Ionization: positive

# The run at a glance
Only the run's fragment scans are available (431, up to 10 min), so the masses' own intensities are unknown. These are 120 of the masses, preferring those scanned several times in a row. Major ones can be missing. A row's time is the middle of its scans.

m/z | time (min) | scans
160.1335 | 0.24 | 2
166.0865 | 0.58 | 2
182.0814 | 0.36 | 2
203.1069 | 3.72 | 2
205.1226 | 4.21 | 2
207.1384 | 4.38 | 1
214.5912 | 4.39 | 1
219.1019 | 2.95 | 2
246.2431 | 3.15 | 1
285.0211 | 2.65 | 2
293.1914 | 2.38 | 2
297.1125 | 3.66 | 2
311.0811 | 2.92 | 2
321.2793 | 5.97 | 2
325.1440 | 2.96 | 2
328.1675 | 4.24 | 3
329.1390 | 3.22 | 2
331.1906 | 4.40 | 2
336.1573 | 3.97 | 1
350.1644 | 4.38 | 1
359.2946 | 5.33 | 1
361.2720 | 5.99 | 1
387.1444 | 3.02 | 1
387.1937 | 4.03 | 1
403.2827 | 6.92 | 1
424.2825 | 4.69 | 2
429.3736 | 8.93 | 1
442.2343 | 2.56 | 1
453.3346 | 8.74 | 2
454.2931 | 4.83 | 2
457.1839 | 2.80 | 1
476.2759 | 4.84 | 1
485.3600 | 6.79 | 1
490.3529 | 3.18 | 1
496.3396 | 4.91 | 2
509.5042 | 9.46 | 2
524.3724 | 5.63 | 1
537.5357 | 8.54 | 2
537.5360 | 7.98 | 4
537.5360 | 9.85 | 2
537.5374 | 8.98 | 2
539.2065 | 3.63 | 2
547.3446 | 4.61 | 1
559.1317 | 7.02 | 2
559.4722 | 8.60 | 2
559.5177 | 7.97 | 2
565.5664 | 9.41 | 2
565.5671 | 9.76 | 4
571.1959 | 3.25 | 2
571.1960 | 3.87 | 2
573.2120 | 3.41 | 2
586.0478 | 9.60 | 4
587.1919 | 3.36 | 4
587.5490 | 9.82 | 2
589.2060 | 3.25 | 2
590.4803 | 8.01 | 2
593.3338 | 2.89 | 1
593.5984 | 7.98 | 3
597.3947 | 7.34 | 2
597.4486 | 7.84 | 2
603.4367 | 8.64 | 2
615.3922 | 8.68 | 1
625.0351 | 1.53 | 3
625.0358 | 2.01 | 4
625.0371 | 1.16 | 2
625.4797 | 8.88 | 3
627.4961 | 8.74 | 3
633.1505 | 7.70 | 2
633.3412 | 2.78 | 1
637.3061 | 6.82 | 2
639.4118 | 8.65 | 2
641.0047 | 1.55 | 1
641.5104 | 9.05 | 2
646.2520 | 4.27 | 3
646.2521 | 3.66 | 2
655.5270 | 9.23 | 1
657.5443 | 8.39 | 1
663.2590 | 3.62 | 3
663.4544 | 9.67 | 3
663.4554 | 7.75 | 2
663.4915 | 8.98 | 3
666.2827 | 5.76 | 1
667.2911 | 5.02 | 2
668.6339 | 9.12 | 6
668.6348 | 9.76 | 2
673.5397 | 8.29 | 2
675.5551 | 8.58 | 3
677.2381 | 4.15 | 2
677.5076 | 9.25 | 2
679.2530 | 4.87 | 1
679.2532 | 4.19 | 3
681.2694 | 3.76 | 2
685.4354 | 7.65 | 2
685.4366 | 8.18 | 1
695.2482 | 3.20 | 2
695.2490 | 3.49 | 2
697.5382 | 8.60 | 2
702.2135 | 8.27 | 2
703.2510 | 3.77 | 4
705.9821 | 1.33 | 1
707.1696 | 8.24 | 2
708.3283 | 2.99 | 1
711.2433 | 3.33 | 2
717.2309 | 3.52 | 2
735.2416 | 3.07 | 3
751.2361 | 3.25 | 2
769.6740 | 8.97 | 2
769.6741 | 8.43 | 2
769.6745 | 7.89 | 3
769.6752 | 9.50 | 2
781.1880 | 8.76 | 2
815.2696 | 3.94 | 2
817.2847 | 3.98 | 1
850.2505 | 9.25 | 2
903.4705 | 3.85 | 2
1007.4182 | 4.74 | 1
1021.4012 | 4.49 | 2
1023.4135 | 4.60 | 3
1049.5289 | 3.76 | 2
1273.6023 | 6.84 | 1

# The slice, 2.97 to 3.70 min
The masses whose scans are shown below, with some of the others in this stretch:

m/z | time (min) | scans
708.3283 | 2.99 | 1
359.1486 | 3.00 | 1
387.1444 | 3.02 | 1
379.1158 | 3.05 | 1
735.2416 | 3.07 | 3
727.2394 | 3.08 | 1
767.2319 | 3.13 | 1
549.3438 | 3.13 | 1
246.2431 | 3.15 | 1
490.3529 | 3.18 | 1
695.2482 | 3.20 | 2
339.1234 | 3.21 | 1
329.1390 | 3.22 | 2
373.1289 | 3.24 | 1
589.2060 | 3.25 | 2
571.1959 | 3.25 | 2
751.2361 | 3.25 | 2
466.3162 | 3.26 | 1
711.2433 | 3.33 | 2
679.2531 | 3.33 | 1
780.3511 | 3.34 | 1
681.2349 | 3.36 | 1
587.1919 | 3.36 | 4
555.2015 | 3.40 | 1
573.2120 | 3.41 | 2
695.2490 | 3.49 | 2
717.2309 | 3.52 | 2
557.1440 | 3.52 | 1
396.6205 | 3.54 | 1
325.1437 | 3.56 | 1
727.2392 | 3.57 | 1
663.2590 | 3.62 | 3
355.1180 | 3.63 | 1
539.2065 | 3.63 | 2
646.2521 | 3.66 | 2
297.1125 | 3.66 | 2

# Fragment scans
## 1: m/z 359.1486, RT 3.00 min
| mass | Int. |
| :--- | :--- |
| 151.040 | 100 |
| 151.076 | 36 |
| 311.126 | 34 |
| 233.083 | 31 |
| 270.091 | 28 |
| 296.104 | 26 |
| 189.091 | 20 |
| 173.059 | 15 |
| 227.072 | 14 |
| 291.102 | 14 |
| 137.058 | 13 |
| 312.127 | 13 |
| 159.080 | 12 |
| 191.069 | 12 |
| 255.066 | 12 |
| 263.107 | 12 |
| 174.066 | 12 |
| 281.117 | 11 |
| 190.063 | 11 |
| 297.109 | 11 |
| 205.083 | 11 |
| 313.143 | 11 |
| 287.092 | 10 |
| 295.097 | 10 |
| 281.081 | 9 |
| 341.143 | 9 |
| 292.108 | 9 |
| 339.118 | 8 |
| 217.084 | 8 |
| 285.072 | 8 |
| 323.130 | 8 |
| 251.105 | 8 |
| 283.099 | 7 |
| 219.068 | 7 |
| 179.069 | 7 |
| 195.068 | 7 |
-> Ion C20H23O6+, likely [M+H]+ of C20H22O6; structure open. Estimated probability 0.74.
Annotated peaks: 151.040 = C8H7O3+; 151.076 = C9H11O2+; 159.080 = C11H11O+; 189.091 = C12H13O2+; 190.063 = C11H10O3+•; 227.072 = C14H11O3+; 255.066 = C15H11O4+; 263.107 = C18H15O2+; 281.081 = C17H13O4+; 281.117 = C18H17O3+ (C2H6O3 lost); 287.092 = C16H15O5+ (C4H8O lost); 291.102 = C19H15O3+; 295.097 = C18H15O4+; 296.104 = C18H16O4+•
Candidates for C20H22O6 [M+H]+, with the chance of each: COc1cc(C(=O)C2COC(c3ccc(O)c(OC)c3)C2C)ccc1O 0.18; pinoresinol, COc1cc(C2OCC3C(c4ccc(O)c(OC)c4)OCC23)ccc1O 0.18; other 0.64

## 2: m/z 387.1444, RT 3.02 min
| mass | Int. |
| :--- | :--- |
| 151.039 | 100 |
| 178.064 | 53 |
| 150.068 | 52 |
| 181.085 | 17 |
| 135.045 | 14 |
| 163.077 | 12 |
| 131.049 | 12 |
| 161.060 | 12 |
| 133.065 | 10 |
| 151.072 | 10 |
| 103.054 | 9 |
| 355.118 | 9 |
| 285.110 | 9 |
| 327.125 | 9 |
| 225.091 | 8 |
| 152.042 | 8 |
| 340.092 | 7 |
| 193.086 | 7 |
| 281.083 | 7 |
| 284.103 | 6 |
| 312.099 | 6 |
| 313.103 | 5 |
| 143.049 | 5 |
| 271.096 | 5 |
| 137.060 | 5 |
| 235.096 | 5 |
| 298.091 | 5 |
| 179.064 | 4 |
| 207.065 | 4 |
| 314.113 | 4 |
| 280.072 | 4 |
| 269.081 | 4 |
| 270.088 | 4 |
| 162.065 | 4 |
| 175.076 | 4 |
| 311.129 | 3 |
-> Best ion formula, uncertain: C21H23O7+. Estimated probability 0.69.
Annotated peaks: 103.054 = C8H7+; 131.049 = C9H7O+; 133.065 = C9H9O+; 135.045 = C8H7O2+; 137.060 = C8H9O2+; 143.049 = C10H7O+; 150.068 = C9H10O2+•; 151.039 = C8H7O3+; 161.060 = C10H9O2+; 181.085 = C10H13O3+; 193.086 = C11H13O3+; 225.091 = C15H13O2+; 355.118 = C20H19O6+ (CH4O lost)

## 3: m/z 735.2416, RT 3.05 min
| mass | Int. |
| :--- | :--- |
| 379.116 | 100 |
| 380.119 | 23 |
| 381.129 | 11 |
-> Best ion formula, uncertain: C40H40NaO12+. Estimated probability 0.76.
Annotated peaks: 379.116 = C20H20NaO6+; 381.129 = C29H17O+

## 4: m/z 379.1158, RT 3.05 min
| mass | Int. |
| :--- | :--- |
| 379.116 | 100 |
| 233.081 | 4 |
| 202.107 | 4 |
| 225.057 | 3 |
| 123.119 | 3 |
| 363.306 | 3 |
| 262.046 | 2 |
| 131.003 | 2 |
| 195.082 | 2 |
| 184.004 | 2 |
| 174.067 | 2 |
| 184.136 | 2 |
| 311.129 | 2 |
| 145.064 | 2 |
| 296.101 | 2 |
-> Best ion formula, uncertain: C20H20NaO6+. A better scan would help confirm this.

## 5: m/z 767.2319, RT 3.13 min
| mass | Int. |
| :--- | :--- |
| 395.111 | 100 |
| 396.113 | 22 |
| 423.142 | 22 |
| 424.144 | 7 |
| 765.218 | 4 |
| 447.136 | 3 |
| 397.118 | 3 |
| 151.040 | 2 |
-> Best ion formula, uncertain: C40H40NaO14+. Estimated probability 0.76.
Annotated peaks: 395.111 = C20H20NaO7+; 423.142 = C22H24NaO7+

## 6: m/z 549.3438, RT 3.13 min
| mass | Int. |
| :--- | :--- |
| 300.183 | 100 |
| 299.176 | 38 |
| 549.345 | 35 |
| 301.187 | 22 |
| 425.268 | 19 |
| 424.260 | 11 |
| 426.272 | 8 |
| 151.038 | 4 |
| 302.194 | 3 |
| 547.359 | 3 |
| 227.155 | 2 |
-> Ion C32H45N4O4+, likely [M+H]+ of C32H44N4O4; structure open. Estimated probability 0.89. Class: Tetrapyrroles and derivatives. A better scan would help confirm this.
Annotated peaks: 299.176 = C18H23N2O2+; 300.183 = C18H24N2O2+•; 424.260 = C25H34N3O3+; 425.268 = C25H35N3O3+•; 549.345 = precursor

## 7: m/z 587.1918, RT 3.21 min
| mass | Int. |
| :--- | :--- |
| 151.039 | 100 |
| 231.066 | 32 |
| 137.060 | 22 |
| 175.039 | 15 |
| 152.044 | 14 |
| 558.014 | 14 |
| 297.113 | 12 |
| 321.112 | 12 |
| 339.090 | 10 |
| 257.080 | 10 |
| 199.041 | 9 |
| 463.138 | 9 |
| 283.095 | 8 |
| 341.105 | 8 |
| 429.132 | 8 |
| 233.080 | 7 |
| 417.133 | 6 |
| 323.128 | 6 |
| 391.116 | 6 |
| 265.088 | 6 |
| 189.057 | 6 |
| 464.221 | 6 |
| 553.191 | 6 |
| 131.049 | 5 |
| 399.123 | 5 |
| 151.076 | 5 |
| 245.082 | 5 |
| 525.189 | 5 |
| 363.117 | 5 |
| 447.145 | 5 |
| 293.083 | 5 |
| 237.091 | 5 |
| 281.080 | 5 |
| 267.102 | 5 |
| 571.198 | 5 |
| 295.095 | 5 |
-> Low-mass fragments fit 151.076 C9H11O2+, 137.060 C8H9O2+, 131.049 C9H7O+.

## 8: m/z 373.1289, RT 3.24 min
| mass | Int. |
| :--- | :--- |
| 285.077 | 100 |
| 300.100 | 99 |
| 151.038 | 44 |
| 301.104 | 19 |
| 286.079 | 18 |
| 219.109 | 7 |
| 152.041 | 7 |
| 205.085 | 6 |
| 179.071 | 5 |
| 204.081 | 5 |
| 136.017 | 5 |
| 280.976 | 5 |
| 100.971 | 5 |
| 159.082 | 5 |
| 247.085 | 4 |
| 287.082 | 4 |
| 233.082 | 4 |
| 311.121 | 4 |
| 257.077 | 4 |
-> Best ion formula, uncertain: C20H21O7+. This ion alone may not settle the call. Estimated probability 0.64.
Annotated peaks: 151.038 = C8H7O3+; 159.082 = C11H11O+; 179.071 = C10H11O3+; 205.085 = C12H13O3+; 233.082 = C13H13O4+; 285.077 = C16H13O5+ (C4H8O2 lost); 300.100 = C17H16O5+•

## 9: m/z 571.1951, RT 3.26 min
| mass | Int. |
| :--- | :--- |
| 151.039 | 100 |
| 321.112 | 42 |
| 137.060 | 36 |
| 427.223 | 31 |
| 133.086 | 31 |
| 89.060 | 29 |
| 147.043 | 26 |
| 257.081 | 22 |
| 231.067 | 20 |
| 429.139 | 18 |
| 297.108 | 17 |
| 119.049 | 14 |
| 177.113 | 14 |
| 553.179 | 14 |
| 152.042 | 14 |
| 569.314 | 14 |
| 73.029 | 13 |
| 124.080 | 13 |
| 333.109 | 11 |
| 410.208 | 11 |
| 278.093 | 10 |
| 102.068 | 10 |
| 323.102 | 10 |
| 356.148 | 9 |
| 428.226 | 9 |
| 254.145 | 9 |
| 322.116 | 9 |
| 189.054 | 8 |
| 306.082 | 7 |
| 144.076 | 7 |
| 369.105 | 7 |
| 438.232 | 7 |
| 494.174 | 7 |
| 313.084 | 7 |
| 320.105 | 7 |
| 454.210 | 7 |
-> Low-mass fragments fit 89.060 C4H9O2+, 73.029 C3H5O2+. Often a marker: 89.060 (polyethylene glycol unit); isomers are possible.

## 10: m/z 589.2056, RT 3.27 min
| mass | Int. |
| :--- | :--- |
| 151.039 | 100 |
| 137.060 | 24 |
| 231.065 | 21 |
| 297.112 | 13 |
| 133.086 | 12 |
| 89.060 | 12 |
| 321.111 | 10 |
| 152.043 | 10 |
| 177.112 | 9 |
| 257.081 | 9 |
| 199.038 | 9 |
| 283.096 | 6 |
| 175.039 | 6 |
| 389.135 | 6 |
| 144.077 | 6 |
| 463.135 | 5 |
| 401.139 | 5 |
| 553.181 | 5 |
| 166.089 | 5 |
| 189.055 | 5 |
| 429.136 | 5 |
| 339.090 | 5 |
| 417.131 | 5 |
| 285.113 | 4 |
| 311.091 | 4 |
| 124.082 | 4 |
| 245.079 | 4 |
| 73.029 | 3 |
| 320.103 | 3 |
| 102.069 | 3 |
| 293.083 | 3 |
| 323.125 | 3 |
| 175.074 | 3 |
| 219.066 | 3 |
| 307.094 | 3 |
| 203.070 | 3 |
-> Low-mass fragments fit 144.077 C5H10N3O2+, 133.086 C6H13O3+, 89.060 C4H9O2+.

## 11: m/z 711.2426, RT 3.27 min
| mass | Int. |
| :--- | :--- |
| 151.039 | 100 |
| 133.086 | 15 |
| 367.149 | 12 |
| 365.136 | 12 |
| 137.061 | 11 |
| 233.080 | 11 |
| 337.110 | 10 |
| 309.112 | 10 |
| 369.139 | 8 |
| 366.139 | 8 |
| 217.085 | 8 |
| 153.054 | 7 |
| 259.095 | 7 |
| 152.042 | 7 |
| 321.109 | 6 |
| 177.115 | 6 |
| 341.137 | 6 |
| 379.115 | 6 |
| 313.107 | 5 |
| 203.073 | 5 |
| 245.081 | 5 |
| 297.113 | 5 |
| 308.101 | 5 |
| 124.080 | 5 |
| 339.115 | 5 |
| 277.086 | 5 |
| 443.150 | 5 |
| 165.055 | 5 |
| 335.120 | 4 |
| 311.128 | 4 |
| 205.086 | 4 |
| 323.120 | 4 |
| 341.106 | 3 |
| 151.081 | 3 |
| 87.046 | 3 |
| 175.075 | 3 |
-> Best ion formula, uncertain: C40H39O12+. A better scan would help confirm this. Estimated probability 0.83.
Annotated peaks: 133.086 = C6H13O3+; 137.061 = C8H9O2+; 151.039 = C8H7O3+; 165.055 = C9H9O3+; 245.081 = C14H13O4+; 277.086 = C18H13O3+; 297.113 = C18H17O4+; 309.112 = C19H17O4+; 311.128 = C19H19O4+; 313.107 = C18H17O5+; 335.120 = C10H23O12+; 367.149 = C29H19+; 369.139 = C14H25O11+; 443.150 = C27H23O6+

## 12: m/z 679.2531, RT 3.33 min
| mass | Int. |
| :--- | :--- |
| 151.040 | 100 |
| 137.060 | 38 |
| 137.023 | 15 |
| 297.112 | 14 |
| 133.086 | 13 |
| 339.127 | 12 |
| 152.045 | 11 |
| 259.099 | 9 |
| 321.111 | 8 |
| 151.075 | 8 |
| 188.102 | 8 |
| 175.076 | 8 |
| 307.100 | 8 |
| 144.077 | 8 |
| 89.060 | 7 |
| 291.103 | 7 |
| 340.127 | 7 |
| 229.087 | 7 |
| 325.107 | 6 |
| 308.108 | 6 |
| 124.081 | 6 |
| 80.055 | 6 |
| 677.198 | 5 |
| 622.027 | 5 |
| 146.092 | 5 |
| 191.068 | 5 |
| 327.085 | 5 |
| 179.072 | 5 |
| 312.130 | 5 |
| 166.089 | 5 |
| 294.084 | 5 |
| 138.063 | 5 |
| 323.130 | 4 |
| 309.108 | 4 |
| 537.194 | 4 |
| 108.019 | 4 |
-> Low-mass fragments fit 146.092 C5H12N3O2+, 144.077 C5H10N3O2+, 137.060 C8H9O2+, 137.023 C7H5O3+, 133.086 C6H13O3+, 89.060 C4H9O2+.

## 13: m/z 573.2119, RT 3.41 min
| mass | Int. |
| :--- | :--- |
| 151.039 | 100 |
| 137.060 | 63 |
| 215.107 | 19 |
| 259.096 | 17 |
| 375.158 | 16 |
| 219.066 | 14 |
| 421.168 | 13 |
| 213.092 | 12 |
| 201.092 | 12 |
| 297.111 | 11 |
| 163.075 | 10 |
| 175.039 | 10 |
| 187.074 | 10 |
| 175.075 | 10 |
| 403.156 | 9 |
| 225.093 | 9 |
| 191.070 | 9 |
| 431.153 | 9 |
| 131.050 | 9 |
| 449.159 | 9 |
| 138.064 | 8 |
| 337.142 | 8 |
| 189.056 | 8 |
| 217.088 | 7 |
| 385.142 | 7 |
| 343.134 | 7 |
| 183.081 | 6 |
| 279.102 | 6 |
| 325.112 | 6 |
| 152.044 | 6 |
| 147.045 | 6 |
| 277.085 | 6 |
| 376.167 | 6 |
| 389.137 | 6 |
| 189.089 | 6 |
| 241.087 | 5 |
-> Best ion formula, uncertain: C33H33O9+. Estimated probability 0.75.
Annotated peaks: 131.050 = C9H7O+; 137.060 = C8H9O2+; 147.045 = C9H7O2+; 151.039 = C8H7O3+; 163.075 = C10H11O2+; 175.039 = C10H7O3+; 175.075 = C11H11O2+; 183.081 = C13H11O+; 189.056 = C11H9O3+; 191.070 = C11H11O3+; 201.092 = C13H13O2+; 213.092 = C14H13O2+; 215.107 = C14H15O2+; 219.066 = C12H11O4+; 241.087 = C15H13O3+; 259.096 = C15H15O4+; 279.102 = C18H15O3+; 343.134 = C23H19O3+; 403.156 = C25H23O5+; 449.159 = C26H25O7+

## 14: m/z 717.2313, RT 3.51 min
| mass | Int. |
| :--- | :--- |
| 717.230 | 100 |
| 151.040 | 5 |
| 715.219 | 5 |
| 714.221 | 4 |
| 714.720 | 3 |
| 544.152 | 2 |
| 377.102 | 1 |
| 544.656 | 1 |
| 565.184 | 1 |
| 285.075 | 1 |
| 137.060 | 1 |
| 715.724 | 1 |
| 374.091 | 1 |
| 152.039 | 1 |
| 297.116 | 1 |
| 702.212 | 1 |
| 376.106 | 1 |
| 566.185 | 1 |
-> The ion is C40H38NaO11+. This ion alone may not settle the call.

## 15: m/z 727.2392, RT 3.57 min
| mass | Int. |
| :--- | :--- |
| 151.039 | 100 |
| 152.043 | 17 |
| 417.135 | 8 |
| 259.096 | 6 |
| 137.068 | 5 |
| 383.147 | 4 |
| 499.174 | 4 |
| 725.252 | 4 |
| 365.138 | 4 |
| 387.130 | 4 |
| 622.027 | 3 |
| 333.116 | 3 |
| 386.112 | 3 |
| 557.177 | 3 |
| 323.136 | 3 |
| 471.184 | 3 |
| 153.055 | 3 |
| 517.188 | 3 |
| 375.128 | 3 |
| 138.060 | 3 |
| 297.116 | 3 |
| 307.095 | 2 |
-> Best ion formula, uncertain: C40H39O13+. This ion alone may not settle the call. Estimated probability 0.53.
Annotated peaks: 151.039 = C8H7O3+; 259.096 = C15H15O4+; 417.135 = C25H21O6+

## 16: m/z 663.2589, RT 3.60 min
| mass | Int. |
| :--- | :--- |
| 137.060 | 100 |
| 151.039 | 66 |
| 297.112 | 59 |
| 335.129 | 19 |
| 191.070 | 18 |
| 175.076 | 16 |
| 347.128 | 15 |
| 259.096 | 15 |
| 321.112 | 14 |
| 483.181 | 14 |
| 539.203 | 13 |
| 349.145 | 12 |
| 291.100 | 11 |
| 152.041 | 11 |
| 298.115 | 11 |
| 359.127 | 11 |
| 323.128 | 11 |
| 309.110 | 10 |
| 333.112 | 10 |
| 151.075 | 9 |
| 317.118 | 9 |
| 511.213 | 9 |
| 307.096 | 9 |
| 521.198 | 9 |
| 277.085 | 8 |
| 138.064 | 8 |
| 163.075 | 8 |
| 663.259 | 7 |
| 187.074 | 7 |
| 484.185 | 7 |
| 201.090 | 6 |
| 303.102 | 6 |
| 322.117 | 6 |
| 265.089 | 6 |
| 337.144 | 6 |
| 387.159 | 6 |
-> Best ion formula, uncertain: C40H39O9+. Estimated probability 0.59.
Annotated peaks: 137.060 = C8H9O2+; 151.039 = C8H7O3+; 163.075 = C10H11O2+; 175.076 = C11H11O2+; 191.070 = C11H11O3+; 259.096 = C15H15O4+; 297.112 = C18H17O4+; 303.102 = C20H15O3+; 317.118 = C21H17O3+; 321.112 = C20H17O4+; 323.128 = C20H19O4+; 333.112 = C21H17O4+; 335.129 = C21H19O4+; 337.144 = C21H21O4+; 347.128 = C22H19O4+; 349.145 = C22H21O4+; 387.159 = C25H23O4+; 483.181 = C30H27O6+; 511.213 = C32H31O6+; 521.198 = C33H29O6+; 663.259 = precursor

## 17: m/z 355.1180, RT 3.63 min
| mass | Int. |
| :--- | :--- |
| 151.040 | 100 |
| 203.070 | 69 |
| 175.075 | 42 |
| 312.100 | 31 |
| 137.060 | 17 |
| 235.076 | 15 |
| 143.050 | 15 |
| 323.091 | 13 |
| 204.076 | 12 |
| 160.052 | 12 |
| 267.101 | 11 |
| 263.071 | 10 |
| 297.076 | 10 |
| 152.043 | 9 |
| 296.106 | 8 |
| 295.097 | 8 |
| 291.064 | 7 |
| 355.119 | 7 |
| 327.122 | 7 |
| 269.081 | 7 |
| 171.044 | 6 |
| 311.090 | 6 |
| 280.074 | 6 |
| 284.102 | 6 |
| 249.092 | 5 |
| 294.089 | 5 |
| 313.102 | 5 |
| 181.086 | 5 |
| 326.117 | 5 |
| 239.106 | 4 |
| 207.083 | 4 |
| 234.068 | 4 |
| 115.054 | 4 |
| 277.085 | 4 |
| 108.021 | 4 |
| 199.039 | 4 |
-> Ion C20H19O6+, likely [M+H]+ of C20H18O6; structure open. Estimated probability 0.86.
Annotated peaks: 115.054 = C9H7+; 137.060 = C8H9O2+; 143.050 = C10H7O+; 151.040 = C8H7O3+; 160.052 = C10H8O2+•; 171.044 = C11H7O2+; 175.075 = C11H11O2+; 181.086 = C10H13O3+; 203.070 = C12H11O3+; 235.076 = C16H11O2+; 249.092 = C17H13O2+; 263.071 = C17H11O3+ (C3H8O3 lost); 269.081 = C16H13O4+ (C4H6O2 lost); 295.097 = C18H15O4+ (C2H4O2 lost); 297.076 = C17H13O5+ (C3H6O lost); 312.100 = C18H16O5+•; 323.091 = C19H15O5+ (CH4O lost); 327.122 = C19H19O5+ (CO lost); 355.119 = precursor
Candidates for C20H18O6 [M+H]+, with the chance of each: Preussidone, COc1cc(C2=CC(=O)C(C)(c3ccc(O)c(OC)c3)C2=O)ccc1O 0.19; COc1cc(C2Oc3c(OC)cc(C=CC=O)cc3C2C=O)ccc1O 0.08; COc1cc(C=C(C=O)C(C=O)=Cc2ccc(O)c(OC)c2)ccc1O 0.05; COc1cc(-c2oc(-c3ccc(O)c(OC)c3)c(C=O)c2C)ccc1O (in silico) 0.03; other 0.65

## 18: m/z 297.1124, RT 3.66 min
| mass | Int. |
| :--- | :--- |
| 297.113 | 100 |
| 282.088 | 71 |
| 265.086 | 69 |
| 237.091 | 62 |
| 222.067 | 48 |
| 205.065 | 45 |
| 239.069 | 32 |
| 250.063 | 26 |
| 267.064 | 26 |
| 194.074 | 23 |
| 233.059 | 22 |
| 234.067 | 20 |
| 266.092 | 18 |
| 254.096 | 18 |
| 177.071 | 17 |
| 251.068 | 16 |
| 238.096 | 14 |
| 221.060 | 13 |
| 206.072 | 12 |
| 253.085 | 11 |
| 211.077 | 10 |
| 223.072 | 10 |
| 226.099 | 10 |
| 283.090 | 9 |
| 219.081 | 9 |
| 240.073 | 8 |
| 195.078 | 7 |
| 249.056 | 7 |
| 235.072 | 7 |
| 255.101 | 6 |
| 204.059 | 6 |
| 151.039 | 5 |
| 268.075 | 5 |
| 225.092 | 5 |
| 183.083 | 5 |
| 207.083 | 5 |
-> Ion C18H17O4+, likely [M+H]+ of C18H16O4; structure open. Estimated probability 0.78.
Annotated peaks: 151.039 = C8H7O3+; 177.071 = C14H9+; 205.065 = C15H9O+ (C3H8O3 lost); 219.081 = C16H11O+ (C2H6O3 lost); 221.060 = C15H9O2+ (C3H8O2 lost); 222.067 = C15H10O2+•; 225.092 = C15H13O2+ (C3H4O2 lost); 226.099 = C15H14O2+•; 237.091 = C16H13O2+ (C2H4O2 lost); 249.056 = C16H9O3+; 250.063 = C16H10O3+•; 265.086 = C17H13O3+ (CH4O lost); 282.088 = C17H14O4+•; 297.113 = precursor
Candidates for C18H16O4 [M+H]+, with the chance of each: 5-(4-hydroxy-3-methoxyphenyl)-3-methoxynaphthalen-2-ol, COc1cc(-c2cccc3cc(O)c(OC)cc23)ccc1O 0.37; Dehydroxymethylailanthoidol, C=Cc1cc(OC)c2oc(-c3ccc(O)c(OC)c3)cc2c1 0.11; 8-(4-hydroxy-3-methoxyphenyl)-3-methoxynaphthalen-2-ol, COc1cc(-c2cccc3cc(OC)c(O)cc23)ccc1O 0.09; COc1ccc(C=Cc2cc(OC)c3ccoc3c2)cc1O 0.05; COc1ccc(C=Cc2cc(OC)c3occc3c2)cc1O 0.05; other 0.33

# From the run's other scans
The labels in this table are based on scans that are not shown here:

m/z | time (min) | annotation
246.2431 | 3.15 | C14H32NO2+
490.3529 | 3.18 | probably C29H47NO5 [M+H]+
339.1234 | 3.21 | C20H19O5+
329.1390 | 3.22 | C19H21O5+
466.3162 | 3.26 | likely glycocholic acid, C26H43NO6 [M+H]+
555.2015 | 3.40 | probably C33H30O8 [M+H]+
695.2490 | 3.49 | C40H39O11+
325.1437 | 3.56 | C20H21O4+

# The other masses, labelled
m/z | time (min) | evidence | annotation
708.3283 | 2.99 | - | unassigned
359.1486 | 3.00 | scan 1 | probably C20H22O6 [M+H]+
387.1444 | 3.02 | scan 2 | tentatively C21H23O7+
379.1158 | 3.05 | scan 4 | tentatively C20H20NaO6+
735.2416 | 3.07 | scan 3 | tentatively C40H40NaO12+
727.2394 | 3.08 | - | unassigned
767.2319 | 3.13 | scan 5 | tentatively C40H40NaO14+
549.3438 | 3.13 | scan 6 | probably C32H44N4O4 [M+H]+
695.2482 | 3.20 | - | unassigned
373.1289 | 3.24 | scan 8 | tentatively C20H21O7+
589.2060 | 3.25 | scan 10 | unassigned
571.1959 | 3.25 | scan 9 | unassigned
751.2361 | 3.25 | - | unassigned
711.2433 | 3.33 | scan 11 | tentatively C40H39O12+
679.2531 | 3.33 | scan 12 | unassigned
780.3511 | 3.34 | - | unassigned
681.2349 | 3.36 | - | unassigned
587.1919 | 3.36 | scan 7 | unassigned
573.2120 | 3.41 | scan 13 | tentatively C33H33O9+
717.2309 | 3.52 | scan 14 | probably C40H38NaO11+
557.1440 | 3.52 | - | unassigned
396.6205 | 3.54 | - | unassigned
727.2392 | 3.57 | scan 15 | tentatively C40H39O13+
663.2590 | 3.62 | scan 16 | tentatively C40H39O9+
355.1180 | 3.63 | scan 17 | probably C20H18O6 [M+H]+
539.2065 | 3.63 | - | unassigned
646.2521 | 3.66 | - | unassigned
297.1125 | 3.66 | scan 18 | probably C18H16O4 [M+H]+